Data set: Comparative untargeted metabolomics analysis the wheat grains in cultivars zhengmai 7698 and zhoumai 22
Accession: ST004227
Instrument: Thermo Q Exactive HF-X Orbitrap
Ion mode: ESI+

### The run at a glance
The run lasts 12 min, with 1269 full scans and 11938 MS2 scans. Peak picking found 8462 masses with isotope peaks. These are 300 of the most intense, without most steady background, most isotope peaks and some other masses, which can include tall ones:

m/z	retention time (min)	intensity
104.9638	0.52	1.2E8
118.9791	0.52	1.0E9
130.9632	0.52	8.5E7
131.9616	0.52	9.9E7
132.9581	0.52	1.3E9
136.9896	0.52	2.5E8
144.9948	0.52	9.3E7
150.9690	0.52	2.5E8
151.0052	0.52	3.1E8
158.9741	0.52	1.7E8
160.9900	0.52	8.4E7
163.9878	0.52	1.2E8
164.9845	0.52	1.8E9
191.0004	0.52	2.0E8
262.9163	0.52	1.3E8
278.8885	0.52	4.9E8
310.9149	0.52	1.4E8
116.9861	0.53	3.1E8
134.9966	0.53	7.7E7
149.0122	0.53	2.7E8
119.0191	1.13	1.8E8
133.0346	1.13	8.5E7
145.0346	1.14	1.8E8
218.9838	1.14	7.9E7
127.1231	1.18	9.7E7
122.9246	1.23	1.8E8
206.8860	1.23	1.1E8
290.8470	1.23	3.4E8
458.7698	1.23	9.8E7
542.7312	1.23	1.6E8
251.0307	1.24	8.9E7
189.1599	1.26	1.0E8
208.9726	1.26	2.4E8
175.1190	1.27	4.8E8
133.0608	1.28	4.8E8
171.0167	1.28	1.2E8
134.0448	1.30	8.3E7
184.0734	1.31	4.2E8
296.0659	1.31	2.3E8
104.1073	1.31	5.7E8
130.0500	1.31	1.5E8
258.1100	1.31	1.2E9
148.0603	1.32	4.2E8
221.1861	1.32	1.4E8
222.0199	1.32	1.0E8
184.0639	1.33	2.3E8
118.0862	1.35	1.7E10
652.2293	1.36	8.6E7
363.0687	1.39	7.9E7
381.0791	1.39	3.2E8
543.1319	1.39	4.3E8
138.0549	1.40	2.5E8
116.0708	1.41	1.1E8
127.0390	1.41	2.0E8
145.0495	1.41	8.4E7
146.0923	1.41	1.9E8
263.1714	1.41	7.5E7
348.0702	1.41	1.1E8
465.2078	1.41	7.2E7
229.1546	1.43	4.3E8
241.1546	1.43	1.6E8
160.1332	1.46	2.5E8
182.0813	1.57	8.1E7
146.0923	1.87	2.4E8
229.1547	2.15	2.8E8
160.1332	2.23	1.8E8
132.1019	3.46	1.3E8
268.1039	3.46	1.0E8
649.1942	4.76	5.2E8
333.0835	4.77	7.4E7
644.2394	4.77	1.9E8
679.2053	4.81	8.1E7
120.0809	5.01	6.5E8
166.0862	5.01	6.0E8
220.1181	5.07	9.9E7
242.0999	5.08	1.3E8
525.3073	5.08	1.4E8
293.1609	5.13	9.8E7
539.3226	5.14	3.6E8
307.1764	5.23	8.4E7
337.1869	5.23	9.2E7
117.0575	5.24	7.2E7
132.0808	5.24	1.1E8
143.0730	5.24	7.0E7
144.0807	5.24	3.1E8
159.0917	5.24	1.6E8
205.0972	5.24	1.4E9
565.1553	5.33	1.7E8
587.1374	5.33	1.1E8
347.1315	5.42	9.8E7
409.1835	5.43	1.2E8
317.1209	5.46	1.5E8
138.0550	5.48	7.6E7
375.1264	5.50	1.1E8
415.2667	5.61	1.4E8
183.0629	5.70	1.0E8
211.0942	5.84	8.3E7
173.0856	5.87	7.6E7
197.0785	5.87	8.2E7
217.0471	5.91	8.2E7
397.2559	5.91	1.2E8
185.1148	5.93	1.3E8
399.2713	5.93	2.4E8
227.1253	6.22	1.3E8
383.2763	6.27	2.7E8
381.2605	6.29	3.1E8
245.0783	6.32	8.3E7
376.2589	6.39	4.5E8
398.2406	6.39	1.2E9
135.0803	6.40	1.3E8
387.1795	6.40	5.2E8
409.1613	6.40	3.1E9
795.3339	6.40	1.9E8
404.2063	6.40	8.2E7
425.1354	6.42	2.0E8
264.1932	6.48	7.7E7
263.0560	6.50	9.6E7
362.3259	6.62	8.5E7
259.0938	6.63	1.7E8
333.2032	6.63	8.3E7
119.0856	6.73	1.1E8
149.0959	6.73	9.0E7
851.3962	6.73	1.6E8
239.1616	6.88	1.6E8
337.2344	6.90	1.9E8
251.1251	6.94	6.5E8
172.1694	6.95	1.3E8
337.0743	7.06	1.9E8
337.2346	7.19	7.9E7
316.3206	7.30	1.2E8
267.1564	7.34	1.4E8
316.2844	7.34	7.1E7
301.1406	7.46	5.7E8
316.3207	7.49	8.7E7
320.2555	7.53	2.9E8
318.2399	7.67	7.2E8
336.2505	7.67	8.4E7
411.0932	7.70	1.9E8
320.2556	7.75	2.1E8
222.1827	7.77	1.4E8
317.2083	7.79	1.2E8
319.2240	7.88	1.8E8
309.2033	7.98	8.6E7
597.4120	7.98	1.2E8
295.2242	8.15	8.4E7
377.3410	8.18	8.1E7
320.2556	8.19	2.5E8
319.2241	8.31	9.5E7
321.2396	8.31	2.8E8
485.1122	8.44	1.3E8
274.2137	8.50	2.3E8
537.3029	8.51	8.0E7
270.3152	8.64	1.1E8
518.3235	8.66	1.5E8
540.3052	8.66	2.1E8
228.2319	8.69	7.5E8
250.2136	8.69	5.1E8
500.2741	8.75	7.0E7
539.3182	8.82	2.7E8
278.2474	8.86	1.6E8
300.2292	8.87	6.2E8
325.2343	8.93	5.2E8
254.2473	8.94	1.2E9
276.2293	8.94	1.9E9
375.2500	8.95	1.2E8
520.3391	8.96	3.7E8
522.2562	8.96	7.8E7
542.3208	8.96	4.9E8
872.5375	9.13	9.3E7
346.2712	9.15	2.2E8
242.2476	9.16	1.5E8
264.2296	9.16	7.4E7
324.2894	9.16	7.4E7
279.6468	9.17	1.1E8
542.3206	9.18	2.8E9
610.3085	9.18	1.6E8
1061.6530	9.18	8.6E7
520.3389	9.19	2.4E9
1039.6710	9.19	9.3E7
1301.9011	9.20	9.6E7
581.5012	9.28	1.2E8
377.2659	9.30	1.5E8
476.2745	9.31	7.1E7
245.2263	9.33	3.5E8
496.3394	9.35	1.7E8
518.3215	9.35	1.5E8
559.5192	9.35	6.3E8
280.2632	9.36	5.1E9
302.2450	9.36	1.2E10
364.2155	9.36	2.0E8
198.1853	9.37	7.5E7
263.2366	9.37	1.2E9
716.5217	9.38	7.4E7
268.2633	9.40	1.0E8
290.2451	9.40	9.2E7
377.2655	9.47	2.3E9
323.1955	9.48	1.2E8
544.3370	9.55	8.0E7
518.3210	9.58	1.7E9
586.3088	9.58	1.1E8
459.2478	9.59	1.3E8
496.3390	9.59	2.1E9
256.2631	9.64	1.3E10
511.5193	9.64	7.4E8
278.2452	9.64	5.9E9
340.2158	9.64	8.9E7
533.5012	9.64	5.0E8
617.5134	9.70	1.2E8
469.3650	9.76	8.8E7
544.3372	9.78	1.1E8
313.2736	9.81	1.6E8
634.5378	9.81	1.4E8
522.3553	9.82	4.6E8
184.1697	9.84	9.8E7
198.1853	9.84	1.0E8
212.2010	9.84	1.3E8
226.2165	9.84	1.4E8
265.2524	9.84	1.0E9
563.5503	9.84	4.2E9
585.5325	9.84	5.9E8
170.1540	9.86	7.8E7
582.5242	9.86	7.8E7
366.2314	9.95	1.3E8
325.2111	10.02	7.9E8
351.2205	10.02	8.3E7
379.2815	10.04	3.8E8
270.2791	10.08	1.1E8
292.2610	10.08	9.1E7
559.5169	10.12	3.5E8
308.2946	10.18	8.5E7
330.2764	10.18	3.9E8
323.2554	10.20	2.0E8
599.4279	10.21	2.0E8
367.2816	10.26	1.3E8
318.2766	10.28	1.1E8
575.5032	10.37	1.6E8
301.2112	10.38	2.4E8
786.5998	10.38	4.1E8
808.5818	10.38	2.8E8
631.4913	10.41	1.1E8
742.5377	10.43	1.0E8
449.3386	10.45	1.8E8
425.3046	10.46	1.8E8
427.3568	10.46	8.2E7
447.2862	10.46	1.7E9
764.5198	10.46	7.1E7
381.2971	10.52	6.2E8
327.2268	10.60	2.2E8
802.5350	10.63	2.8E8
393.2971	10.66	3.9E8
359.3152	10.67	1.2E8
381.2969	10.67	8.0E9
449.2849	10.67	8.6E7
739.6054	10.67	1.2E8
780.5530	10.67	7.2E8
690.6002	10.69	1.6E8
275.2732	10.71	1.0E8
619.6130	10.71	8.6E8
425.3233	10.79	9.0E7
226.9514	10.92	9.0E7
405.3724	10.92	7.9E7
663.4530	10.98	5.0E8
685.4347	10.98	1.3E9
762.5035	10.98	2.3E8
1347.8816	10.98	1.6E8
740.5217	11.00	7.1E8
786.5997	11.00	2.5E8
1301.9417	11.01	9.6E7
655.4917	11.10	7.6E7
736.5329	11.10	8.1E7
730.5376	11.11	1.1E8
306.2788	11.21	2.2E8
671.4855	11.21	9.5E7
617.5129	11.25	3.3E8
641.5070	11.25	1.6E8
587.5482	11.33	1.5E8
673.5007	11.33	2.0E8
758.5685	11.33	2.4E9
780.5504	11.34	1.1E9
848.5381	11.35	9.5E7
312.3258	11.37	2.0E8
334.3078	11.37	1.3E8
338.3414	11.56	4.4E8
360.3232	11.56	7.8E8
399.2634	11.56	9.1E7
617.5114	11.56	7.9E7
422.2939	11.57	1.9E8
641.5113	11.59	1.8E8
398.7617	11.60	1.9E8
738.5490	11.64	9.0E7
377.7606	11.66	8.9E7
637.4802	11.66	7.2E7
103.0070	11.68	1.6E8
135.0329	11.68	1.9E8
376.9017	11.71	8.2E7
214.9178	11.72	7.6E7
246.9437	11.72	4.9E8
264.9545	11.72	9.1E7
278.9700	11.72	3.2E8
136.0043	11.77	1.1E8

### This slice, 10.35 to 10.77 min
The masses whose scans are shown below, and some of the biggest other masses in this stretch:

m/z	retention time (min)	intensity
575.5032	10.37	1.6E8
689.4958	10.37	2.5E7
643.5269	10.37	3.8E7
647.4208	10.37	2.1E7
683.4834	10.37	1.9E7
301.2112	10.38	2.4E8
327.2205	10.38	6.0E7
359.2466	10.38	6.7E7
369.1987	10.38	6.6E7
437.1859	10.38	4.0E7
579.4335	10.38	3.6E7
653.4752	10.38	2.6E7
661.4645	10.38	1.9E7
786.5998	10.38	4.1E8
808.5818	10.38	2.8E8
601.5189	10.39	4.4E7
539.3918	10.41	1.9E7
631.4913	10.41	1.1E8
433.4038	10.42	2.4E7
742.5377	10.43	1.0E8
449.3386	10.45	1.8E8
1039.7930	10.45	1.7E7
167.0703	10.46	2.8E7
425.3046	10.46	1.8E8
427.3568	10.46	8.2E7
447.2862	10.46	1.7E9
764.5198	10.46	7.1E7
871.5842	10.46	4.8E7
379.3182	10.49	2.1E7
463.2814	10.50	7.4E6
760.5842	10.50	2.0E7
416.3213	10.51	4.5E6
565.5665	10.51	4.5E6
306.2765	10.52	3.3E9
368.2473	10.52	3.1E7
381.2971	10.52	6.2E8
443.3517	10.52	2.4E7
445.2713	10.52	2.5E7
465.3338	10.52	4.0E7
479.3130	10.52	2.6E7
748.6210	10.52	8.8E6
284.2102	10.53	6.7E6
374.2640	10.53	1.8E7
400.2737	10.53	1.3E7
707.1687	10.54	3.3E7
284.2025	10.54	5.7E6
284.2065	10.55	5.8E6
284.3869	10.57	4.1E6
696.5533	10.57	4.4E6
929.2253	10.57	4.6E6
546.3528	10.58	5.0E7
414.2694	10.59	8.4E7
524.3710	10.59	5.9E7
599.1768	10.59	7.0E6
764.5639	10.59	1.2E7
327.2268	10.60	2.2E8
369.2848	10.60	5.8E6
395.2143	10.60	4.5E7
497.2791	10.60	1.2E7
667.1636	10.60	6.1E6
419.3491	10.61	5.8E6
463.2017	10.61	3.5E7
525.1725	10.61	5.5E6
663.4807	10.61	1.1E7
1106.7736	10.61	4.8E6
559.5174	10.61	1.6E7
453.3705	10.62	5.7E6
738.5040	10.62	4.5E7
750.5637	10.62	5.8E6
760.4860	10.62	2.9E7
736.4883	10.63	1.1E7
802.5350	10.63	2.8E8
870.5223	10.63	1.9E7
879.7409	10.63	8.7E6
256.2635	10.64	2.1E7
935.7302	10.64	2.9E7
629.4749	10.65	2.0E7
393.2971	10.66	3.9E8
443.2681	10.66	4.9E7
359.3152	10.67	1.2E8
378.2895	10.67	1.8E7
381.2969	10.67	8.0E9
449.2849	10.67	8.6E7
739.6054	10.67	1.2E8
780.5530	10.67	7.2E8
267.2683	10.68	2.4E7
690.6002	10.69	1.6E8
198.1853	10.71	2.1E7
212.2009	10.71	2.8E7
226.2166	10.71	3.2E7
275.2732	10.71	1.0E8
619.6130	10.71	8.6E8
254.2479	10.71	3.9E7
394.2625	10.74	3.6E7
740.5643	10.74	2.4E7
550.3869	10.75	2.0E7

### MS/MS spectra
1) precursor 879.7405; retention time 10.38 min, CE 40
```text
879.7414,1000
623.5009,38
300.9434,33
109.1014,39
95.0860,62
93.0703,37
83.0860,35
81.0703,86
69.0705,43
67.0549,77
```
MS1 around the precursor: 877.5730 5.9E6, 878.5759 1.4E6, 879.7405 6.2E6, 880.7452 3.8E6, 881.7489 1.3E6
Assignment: Likely formula C55H100O6 ([M+Na]+, ion C55H100NaO6+). Estimated probability 0.89. Likely class: Glycerolipids.
Peak formulas, by exact mass: m/z 879.7414 C55H100NaO6+ (precursor); m/z 623.5009 C39H68NaO4+; m/z 109.1014 C8H13+; m/z 95.0860 C7H11+; m/z 93.0703 C7H9+; m/z 83.0860 C6H11+; m/z 81.0703 C6H9+; m/z 69.0705 C5H9+; m/z 67.0549 C5H7+

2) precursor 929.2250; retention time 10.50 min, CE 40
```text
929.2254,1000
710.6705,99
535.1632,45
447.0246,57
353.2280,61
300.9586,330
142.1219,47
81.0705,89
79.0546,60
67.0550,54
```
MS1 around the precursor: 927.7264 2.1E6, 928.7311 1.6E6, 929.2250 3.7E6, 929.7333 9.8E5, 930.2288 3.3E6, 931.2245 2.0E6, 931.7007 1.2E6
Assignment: Small ions: 81.0705 C6H9+, 79.0546 C6H7+, 67.0550 C5H7+. Formula: undetermined. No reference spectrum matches.

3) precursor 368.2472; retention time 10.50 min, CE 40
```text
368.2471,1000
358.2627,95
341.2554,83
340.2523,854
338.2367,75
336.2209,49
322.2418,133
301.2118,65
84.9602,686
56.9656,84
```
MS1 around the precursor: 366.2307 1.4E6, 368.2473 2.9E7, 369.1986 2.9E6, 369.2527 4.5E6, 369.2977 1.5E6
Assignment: Losses from the precursor: CO to 340.2523, CH2O2 to 322.2418. Formula: undetermined. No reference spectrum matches.

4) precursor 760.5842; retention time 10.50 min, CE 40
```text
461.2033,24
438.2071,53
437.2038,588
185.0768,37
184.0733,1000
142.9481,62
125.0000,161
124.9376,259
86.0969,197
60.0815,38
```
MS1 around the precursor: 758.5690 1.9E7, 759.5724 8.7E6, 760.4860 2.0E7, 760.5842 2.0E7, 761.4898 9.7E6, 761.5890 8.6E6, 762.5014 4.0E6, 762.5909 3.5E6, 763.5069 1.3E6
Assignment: Likely formula C42H82NO8P ([M+H]+, ion C42H83NO8P+). Estimated probability 0.89. Likely class: Glycerophospholipids. The spectrum may be mixed.
Peak formulas, by exact mass: m/z 184.0733 C5H15NO4P+; m/z 125.0000 C2H6O4P+; m/z 86.0969 C5H12N+

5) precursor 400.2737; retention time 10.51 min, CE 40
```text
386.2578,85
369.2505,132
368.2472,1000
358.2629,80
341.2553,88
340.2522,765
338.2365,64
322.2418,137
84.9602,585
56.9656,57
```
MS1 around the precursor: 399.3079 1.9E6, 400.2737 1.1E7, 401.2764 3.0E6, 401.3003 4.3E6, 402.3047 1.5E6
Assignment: Losses from the precursor: CH4O to 368.2472, C2H4O2 to 340.2522. Formula: undetermined. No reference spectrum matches.

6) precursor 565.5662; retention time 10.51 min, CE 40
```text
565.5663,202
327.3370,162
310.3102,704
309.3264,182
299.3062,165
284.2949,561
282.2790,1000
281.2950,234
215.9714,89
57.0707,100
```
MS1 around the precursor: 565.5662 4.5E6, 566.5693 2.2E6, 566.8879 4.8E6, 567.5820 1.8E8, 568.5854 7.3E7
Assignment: Ion formula probably C36H73N2O2+. Estimated probability 0.83.
Peak formulas, by exact mass: m/z 565.5663 C36H73N2O2+ (precursor); m/z 327.3370 C20H43N2O+; m/z 310.3102 C20H40NO+; m/z 309.3264 C20H41N2+; m/z 299.3062 C18H39N2O+; m/z 284.2949 C18H38NO+; m/z 282.2790 C18H36NO+; m/z 281.2950 C18H37N2+; m/z 57.0707 C4H9+

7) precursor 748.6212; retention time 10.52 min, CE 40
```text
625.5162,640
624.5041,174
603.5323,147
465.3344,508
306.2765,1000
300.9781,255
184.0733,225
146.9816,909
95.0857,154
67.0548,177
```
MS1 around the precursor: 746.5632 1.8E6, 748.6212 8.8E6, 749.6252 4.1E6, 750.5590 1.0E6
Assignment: Small ions: 95.0857 C7H11+, 67.0548 C5H7+. Formula: undetermined. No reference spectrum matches.

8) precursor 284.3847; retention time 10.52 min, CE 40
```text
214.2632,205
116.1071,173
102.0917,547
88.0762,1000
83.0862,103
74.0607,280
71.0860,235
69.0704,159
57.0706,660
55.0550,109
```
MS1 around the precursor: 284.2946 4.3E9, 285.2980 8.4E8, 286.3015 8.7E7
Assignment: Small ions: 83.0862 C6H11+, 74.0607 C3H8NO+, 71.0860 C5H11+, 69.0704 C5H9+, 57.0706 C4H9+, 55.0550 C4H7+. Formula: undetermined. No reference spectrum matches. The spectrum may be mixed.

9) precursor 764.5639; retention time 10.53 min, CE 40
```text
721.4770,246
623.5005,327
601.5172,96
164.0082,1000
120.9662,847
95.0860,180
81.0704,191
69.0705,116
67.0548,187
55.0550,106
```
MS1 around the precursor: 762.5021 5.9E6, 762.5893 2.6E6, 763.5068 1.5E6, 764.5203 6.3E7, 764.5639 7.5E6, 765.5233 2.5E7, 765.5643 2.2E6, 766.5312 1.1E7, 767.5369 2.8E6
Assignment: Small ions: 95.0860 C7H11+, 81.0704 C6H9+, 69.0705 C5H9+, 67.0548 C5H7+, 55.0550 C4H7+. Formula: undetermined. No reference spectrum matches. The spectrum may be mixed.

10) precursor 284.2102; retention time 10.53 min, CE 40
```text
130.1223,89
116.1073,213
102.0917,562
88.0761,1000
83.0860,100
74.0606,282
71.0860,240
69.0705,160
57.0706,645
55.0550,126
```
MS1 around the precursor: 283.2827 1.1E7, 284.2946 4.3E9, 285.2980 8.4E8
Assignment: Small ions: 83.0860 C6H11+, 74.0606 C3H8NO+, 71.0860 C5H11+, 69.0705 C5H9+, 57.0706 C4H9+, 55.0550 C4H7+. Formula: undetermined. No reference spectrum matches. The spectrum may be mixed.

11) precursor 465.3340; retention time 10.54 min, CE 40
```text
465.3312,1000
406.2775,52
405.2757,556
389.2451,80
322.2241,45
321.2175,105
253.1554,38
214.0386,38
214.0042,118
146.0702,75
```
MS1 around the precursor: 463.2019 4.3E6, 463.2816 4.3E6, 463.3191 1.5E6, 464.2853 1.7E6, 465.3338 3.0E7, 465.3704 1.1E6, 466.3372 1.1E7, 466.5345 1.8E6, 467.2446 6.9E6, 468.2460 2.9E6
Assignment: Formula: undetermined. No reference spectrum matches.

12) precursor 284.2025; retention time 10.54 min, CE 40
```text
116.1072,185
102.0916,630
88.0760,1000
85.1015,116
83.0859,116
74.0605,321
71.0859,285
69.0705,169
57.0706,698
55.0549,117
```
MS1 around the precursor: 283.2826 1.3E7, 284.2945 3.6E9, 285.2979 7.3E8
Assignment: Ion formula probably C19H26NO+. The call may need more than this one scan. Estimated probability 0.59. The spectrum may be mixed.
Candidates for C19H25NO [M+H]+, with the chance of each: 3-methyl-2-[(E)-non-2-enyl]-1H-quinolin-4-one, CCCCCCC=CCc1[nH]c2ccccc2c(=O)c1C 28%; 2-methyl-3-[(E)-non-1-enyl]-1H-quinolin-4-one, CCCCCCCC=Cc1c(C)[nH]c2ccccc2c1=O 5%; something else 67%
Peak formulas, by exact mass: m/z 116.1072 C6H14NO+; m/z 102.0916 C5H12NO+; m/z 88.0760 C4H10NO+; m/z 85.1015 C6H13+; m/z 83.0859 C6H11+; m/z 74.0605 C3H8NO+; m/z 71.0859 C5H11+; m/z 69.0705 C5H9+; m/z 57.0706 C4H9+; m/z 55.0549 C4H7+

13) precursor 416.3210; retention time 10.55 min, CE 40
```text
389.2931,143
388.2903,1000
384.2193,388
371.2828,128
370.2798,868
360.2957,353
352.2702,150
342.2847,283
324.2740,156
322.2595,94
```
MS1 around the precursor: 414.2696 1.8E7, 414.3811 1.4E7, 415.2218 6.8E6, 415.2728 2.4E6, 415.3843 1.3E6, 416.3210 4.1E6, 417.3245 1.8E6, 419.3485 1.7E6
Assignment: Losses from the precursor: C2H4 to 388.2903, C2H6O to 370.2798. Formula: undetermined. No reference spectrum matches.

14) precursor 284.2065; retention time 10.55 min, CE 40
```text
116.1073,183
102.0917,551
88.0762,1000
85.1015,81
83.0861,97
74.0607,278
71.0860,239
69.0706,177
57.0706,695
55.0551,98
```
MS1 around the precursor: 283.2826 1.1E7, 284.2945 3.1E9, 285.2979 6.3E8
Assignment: Ion formula probably C12H30NO6+. The call may need more than this one scan. Estimated probability 0.63. The spectrum may be mixed.
Peak formulas, by exact mass: m/z 85.1015 C6H13+; m/z 83.0861 C6H11+; m/z 71.0860 C5H11+; m/z 69.0706 C5H9+; m/z 57.0706 C4H9+; m/z 55.0551 C4H7+

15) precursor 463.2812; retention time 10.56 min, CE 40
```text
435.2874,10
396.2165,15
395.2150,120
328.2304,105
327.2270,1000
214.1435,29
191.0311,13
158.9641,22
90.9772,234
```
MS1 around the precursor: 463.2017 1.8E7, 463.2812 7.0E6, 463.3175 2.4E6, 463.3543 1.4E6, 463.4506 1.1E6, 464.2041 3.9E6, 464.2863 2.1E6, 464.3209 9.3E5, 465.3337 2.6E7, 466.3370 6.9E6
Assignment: Ion formula probably C28H40NaO4+. This ion alone may not settle the call. The spectrum may be mixed.

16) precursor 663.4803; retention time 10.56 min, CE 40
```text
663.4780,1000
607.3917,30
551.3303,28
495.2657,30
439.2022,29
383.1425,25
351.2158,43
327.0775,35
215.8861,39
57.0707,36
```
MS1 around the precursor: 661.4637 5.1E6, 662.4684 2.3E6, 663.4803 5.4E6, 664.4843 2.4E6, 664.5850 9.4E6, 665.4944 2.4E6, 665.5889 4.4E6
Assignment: Small ions: 57.0707 C4H9+. Formula: undetermined. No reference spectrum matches.

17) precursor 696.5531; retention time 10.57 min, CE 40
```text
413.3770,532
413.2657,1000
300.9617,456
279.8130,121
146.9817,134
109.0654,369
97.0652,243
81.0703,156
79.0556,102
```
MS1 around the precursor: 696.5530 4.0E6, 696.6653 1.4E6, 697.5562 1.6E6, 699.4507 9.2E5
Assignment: Small ions: 109.0654 C7H9O+, 97.0652 C6H9O+, 81.0703 C6H9+. Formula: undetermined. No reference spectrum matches.

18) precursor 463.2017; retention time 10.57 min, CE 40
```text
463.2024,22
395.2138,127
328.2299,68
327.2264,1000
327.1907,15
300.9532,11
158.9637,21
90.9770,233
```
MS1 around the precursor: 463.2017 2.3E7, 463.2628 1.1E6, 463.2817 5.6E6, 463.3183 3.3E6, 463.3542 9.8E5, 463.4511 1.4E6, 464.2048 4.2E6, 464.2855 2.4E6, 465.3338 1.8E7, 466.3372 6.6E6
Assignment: Formula: undetermined. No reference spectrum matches.

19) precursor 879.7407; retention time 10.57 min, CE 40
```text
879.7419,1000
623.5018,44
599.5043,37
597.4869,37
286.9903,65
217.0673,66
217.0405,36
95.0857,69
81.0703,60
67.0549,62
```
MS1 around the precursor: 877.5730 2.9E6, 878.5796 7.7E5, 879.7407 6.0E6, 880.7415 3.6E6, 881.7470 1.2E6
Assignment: Likely formula C55H100O6 ([M+Na]+, ion C55H100NaO6+). Estimated probability 0.93. Likely class: Glycerolipids.
Peak formulas, by exact mass: m/z 879.7419 C55H100NaO6+ (precursor); m/z 623.5018 C39H68NaO4+; m/z 95.0857 C7H11+; m/z 81.0703 C6H9+; m/z 67.0549 C5H7+

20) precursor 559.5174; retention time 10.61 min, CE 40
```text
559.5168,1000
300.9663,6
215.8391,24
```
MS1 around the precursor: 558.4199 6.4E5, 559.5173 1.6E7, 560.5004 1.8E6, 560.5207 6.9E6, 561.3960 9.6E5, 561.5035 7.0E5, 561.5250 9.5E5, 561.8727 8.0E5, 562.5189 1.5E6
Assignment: Reads as inorganic or metal-containing ion. Estimated probability 0.80.

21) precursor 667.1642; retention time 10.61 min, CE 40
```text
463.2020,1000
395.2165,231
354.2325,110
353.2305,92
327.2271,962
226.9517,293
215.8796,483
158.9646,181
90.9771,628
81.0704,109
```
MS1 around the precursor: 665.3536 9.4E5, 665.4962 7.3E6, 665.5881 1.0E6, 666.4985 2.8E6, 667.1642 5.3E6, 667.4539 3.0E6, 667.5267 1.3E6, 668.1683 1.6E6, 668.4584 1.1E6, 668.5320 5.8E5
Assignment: Small ions: 81.0704 C6H9+. Formula candidates: C36H31F3KN2O3S+ 0.10. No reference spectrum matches. The spectrum may be mixed.

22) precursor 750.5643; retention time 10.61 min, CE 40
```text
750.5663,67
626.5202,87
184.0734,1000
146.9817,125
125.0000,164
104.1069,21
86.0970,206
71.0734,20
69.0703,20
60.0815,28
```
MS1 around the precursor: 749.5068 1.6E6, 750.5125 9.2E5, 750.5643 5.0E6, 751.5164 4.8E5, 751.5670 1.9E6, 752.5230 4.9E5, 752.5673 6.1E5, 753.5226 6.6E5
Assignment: Composition C40H81NO9P+; not identified further. Estimated probability 1.00. Likely class: Glycerophospholipids.
Peak formulas, by exact mass: m/z 750.5663 C40H81NO9P+ (precursor); m/z 184.0734 C5H15NO4P+; m/z 125.0000 C2H6O4P+; m/z 86.0970 C5H12N+

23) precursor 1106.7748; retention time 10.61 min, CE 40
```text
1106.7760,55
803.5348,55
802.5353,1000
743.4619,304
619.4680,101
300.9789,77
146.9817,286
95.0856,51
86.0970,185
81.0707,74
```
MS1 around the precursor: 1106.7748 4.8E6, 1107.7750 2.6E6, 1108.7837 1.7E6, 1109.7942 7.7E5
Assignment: Small ions: 95.0856 C7H11+, 86.0970 C5H12N+, 81.0707 C6H9+. Often a marker: 86.0970 (leucine or isoleucine immonium); isomers are possible. Formula: undetermined. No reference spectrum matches.

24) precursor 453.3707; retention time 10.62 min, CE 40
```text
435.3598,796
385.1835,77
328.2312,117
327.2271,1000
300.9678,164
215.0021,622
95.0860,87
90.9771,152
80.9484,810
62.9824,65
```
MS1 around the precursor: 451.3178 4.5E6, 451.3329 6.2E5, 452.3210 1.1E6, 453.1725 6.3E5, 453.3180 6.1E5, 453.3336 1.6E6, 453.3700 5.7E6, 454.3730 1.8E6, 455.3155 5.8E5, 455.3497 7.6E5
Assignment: Losses from the precursor: H2O to 435.3598. Small ions: 95.0860 C7H11+. Formula: undetermined. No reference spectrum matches.

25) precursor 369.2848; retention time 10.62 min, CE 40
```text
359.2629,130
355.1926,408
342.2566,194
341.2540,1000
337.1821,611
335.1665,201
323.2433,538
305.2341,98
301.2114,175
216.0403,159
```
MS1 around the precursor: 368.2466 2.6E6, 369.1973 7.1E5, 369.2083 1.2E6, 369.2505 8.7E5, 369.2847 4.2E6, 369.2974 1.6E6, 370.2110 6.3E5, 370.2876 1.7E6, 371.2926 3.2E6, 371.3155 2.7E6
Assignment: Losses from the precursor: C2H4 to 341.2540, C2H6O to 323.2433. Formula: undetermined. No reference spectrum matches. The spectrum may be mixed.

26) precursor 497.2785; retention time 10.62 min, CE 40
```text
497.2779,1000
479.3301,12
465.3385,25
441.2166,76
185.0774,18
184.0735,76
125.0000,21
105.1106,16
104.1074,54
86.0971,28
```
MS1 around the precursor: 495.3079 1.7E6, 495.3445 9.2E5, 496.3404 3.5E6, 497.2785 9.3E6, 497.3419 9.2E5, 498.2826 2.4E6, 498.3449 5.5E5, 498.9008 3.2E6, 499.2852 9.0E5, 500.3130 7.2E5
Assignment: Losses from the precursor: C4H8 to 441.2166. Small ions: 104.1074 C5H14NO+, 86.0971 C5H12N+. Often a marker: 104.1074 (choline); isomers are possible. Formula: undetermined. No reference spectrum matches.

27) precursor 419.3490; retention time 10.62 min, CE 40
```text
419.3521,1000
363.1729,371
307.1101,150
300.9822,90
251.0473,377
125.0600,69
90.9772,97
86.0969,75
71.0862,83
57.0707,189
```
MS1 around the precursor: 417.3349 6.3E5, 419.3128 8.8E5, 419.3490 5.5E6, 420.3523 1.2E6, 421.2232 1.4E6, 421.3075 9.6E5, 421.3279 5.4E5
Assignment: Small ions: 86.0969 C5H12N+, 71.0862 C5H11+, 57.0707 C4H9+. Often a marker: 86.0969 (leucine or isoleucine immonium); isomers are possible. Formula: undetermined. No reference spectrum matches.

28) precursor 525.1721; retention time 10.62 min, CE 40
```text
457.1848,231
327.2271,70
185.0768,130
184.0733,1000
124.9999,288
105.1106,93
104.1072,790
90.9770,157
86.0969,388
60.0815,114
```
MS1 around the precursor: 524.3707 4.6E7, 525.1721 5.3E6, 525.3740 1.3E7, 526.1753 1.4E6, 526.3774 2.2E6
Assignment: Small ions: 104.1072 C5H14NO+, 86.0969 C5H12N+, 60.0815 C3H10N+. Often a marker: 104.1072 (choline); isomers are possible. Formula: undetermined. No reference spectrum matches. The spectrum may be mixed.

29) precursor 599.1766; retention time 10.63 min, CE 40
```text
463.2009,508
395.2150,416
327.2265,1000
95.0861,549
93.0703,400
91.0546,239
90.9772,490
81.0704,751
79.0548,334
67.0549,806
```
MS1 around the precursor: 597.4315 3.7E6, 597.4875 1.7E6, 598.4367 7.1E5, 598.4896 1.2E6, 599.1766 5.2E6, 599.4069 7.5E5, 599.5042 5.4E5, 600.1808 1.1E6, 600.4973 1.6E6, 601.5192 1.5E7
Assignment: Small ions: 95.0861 C7H11+, 93.0703 C7H9+, 91.0546 C7H7+, 81.0704 C6H9+, 79.0548 C6H7+, 67.0549 C5H7+. Often a marker: 91.0546 (benzyl or tropylium); isomers are possible. Formula: undetermined. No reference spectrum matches.

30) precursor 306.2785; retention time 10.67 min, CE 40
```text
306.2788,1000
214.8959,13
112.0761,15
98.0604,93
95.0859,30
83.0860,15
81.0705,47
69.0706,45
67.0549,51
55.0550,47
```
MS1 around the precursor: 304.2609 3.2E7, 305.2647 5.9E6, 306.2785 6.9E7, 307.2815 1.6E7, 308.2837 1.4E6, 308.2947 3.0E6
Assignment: Likely formula C20H35NO ([M+H]+, ion C20H36NO+). Estimated probability 0.73.
Peak formulas, by exact mass: m/z 306.2788 C20H36NO+ (precursor); m/z 112.0761 C6H10NO+; m/z 98.0604 C5H8NO+; m/z 95.0859 C7H11+; m/z 83.0860 C6H11+; m/z 81.0705 C6H9+; m/z 69.0706 C5H9+; m/z 67.0549 C5H7+; m/z 55.0550 C4H7+

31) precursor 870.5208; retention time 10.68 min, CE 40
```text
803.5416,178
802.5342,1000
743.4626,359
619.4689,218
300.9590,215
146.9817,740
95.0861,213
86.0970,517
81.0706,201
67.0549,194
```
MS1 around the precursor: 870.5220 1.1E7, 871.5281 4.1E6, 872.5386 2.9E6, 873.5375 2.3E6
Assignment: Small ions: 95.0861 C7H11+, 86.0970 C5H12N+, 81.0706 C6H9+, 67.0549 C5H7+. Often a marker: 86.0970 (leucine or isoleucine immonium); isomers are possible. Formula: undetermined. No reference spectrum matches.

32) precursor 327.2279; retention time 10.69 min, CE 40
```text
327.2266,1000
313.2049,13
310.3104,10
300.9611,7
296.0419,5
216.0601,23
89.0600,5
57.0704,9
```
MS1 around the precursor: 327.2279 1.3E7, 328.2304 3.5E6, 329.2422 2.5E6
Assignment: Small ions: 89.0600 C4H9O2+, 57.0704 C4H9+. Often a marker: 89.0600 (polyethylene glycol unit); isomers are possible. Formula: undetermined. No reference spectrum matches.

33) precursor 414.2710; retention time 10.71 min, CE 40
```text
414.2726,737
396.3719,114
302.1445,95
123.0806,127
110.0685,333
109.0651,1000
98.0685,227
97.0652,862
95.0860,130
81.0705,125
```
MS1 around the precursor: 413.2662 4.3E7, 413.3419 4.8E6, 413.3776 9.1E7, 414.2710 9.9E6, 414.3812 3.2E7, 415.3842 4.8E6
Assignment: Small ions: 109.0651 C7H9O+, 97.0652 C6H9O+, 95.0860 C7H11+, 81.0705 C6H9+. Formula: undetermined. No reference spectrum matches. The spectrum may be mixed.

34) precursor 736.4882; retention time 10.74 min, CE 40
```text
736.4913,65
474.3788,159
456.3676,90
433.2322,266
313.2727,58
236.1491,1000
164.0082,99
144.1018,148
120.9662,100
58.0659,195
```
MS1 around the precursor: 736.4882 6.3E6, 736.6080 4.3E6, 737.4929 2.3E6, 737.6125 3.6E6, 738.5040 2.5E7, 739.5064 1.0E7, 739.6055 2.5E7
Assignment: Ion formula probably C39H72NNaO8P+. Estimated probability 0.59.
Peak formulas, by exact mass: m/z 736.4913 C39H72NNaO8P+ (precursor); m/z 433.2322 C19H39NaO7P+; m/z 236.1491 C10H22NO5+; m/z 164.0082 C2H8NNaO4P+; m/z 144.1018 C7H14NO2+; m/z 58.0659 C3H8N+

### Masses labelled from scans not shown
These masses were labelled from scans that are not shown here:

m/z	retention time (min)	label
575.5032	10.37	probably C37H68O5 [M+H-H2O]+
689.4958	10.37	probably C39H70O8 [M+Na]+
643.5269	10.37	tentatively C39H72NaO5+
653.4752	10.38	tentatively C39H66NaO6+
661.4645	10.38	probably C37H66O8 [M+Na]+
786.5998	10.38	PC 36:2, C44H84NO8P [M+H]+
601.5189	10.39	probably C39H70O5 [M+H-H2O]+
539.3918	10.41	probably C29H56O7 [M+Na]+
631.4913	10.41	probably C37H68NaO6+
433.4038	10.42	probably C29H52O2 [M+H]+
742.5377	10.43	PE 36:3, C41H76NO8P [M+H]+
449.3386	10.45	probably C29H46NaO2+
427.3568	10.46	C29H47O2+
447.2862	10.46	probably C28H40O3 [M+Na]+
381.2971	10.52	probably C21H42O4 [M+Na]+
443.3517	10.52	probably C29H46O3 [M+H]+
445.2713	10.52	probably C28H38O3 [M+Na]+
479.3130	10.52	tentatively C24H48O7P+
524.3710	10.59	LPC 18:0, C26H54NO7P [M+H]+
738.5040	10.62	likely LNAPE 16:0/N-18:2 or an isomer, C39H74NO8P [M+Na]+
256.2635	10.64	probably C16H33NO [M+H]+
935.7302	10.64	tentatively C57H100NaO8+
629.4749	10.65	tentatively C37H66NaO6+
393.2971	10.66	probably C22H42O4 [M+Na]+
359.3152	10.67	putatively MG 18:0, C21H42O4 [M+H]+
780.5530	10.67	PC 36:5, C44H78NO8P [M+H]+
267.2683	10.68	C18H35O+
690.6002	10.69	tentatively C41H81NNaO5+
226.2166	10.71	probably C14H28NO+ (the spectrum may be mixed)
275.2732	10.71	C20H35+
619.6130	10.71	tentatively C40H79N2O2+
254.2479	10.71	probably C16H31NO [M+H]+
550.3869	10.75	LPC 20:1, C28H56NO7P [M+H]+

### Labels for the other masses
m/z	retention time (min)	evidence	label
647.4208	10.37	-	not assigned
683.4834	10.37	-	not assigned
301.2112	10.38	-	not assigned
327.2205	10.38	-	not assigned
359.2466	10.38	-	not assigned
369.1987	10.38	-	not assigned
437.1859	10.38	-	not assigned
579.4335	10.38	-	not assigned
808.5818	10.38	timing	probably [M+Na]+ of the molecule that gives 786.5998 (PC 36:2)
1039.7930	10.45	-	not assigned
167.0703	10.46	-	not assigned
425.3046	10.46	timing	probably [M+H]+ of the molecule that gives 447.2862 (C28H40O3)
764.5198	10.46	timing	probably [M+Na]+ of the molecule that gives 742.5377 (PE 36:3)
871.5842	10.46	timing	probably [2M+Na]+ of the molecule that gives 447.2862 (C28H40O3)
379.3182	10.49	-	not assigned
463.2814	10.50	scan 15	tentatively C28H40NaO4+ (the spectrum may be mixed)
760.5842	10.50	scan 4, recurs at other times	probably C42H82NO8P [M+H]+ (the spectrum may be mixed) (perhaps background, or a peak's tail)
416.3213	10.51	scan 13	not assigned
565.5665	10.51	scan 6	tentatively C36H73N2O2+
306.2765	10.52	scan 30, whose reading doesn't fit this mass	not assigned
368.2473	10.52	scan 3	not assigned
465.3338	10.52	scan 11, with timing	probably [M+Na]+ of the molecule that gives 443.3517 (C29H46O3)
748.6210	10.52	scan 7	not assigned
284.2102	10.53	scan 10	not assigned
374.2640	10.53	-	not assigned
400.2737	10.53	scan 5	not assigned
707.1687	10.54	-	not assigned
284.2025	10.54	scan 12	tentatively C19H26NO+ (the spectrum may be mixed)
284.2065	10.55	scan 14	tentatively C12H30NO6+ (the spectrum may be mixed)
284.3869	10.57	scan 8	not assigned
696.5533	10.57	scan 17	not assigned
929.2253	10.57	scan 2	not assigned
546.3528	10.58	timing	probably [M+Na]+ of the molecule that gives 524.3710 (LPC 18:0)
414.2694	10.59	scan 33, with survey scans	probably an isotope peak of 413.2659
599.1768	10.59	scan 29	not assigned
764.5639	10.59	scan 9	not assigned
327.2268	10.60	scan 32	not assigned
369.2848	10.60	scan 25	not assigned
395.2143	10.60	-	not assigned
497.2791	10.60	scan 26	not assigned
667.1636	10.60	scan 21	not assigned
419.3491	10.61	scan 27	not assigned
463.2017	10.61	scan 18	not assigned
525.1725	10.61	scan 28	not assigned
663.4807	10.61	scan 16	not assigned
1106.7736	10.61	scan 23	not assigned
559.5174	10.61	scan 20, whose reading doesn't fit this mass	not assigned
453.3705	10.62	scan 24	not assigned
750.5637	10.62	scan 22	C40H81NO9P+
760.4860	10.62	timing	probably [M+2Na-H]+ of the molecule that gives 738.5040 (likely LNAPE 16:0/N-18:2 or an isomer)
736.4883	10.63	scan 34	tentatively C39H72NNaO8P+
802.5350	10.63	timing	probably [M+Na]+ of the molecule that gives 780.5530 (PC 36:5)
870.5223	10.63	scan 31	not assigned
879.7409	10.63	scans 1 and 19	probably C55H100O6 [M+Na]+
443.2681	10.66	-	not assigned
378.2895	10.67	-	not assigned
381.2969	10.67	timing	probably [M+Na]+ of the molecule that gives 359.3152 (putatively MG 18:0)
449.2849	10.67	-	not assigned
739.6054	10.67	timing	probably [2M+Na]+ of the molecule that gives 359.3152 (putatively MG 18:0)
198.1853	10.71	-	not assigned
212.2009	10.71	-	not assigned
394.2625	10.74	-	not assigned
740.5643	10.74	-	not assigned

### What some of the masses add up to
- At 10.38 min, 2 masses probably come from one molecule, PC 36:2 (C44H84NO8P): 786.5998 [M+H]+ and 808.5818 [M+Na]+.
- At 10.43 min, 2 masses probably come from one molecule, PE 36:3 (C41H76NO8P): 742.5377 [M+H]+ and 764.5198 [M+Na]+.
- At 10.46 min, 3 masses probably come from one molecule, C28H40O3: 447.2862 [M+Na]+, 425.3046 [M+H]+ and 871.5842 [2M+Na]+.
- At 10.52 min, 2 masses probably come from one molecule, C29H46O3: 443.3517 [M+H]+ and 465.3338 [M+Na]+.
- At 10.59 min, 2 masses probably come from one molecule, LPC 18:0 (C26H54NO7P): 524.3710 [M+H]+ and 546.3528 [M+Na]+.
- At 10.62 min, 2 masses probably come from one molecule, likely LNAPE 16:0/N-18:2 or an isomer (C39H74NO8P): 738.5040 [M+Na]+ and 760.4860 [M+2Na-H]+.
- At 10.67 min, 2 masses probably come from one molecule, PC 36:5 (C44H78NO8P): 780.5530 [M+H]+ and 802.5350 [M+Na]+.
- At 10.67 min, 3 masses probably come from one molecule, putatively MG 18:0 (C21H42O4): 359.3152 [M+H]+, 381.2969 [M+Na]+ and 739.6054 [2M+Na]+.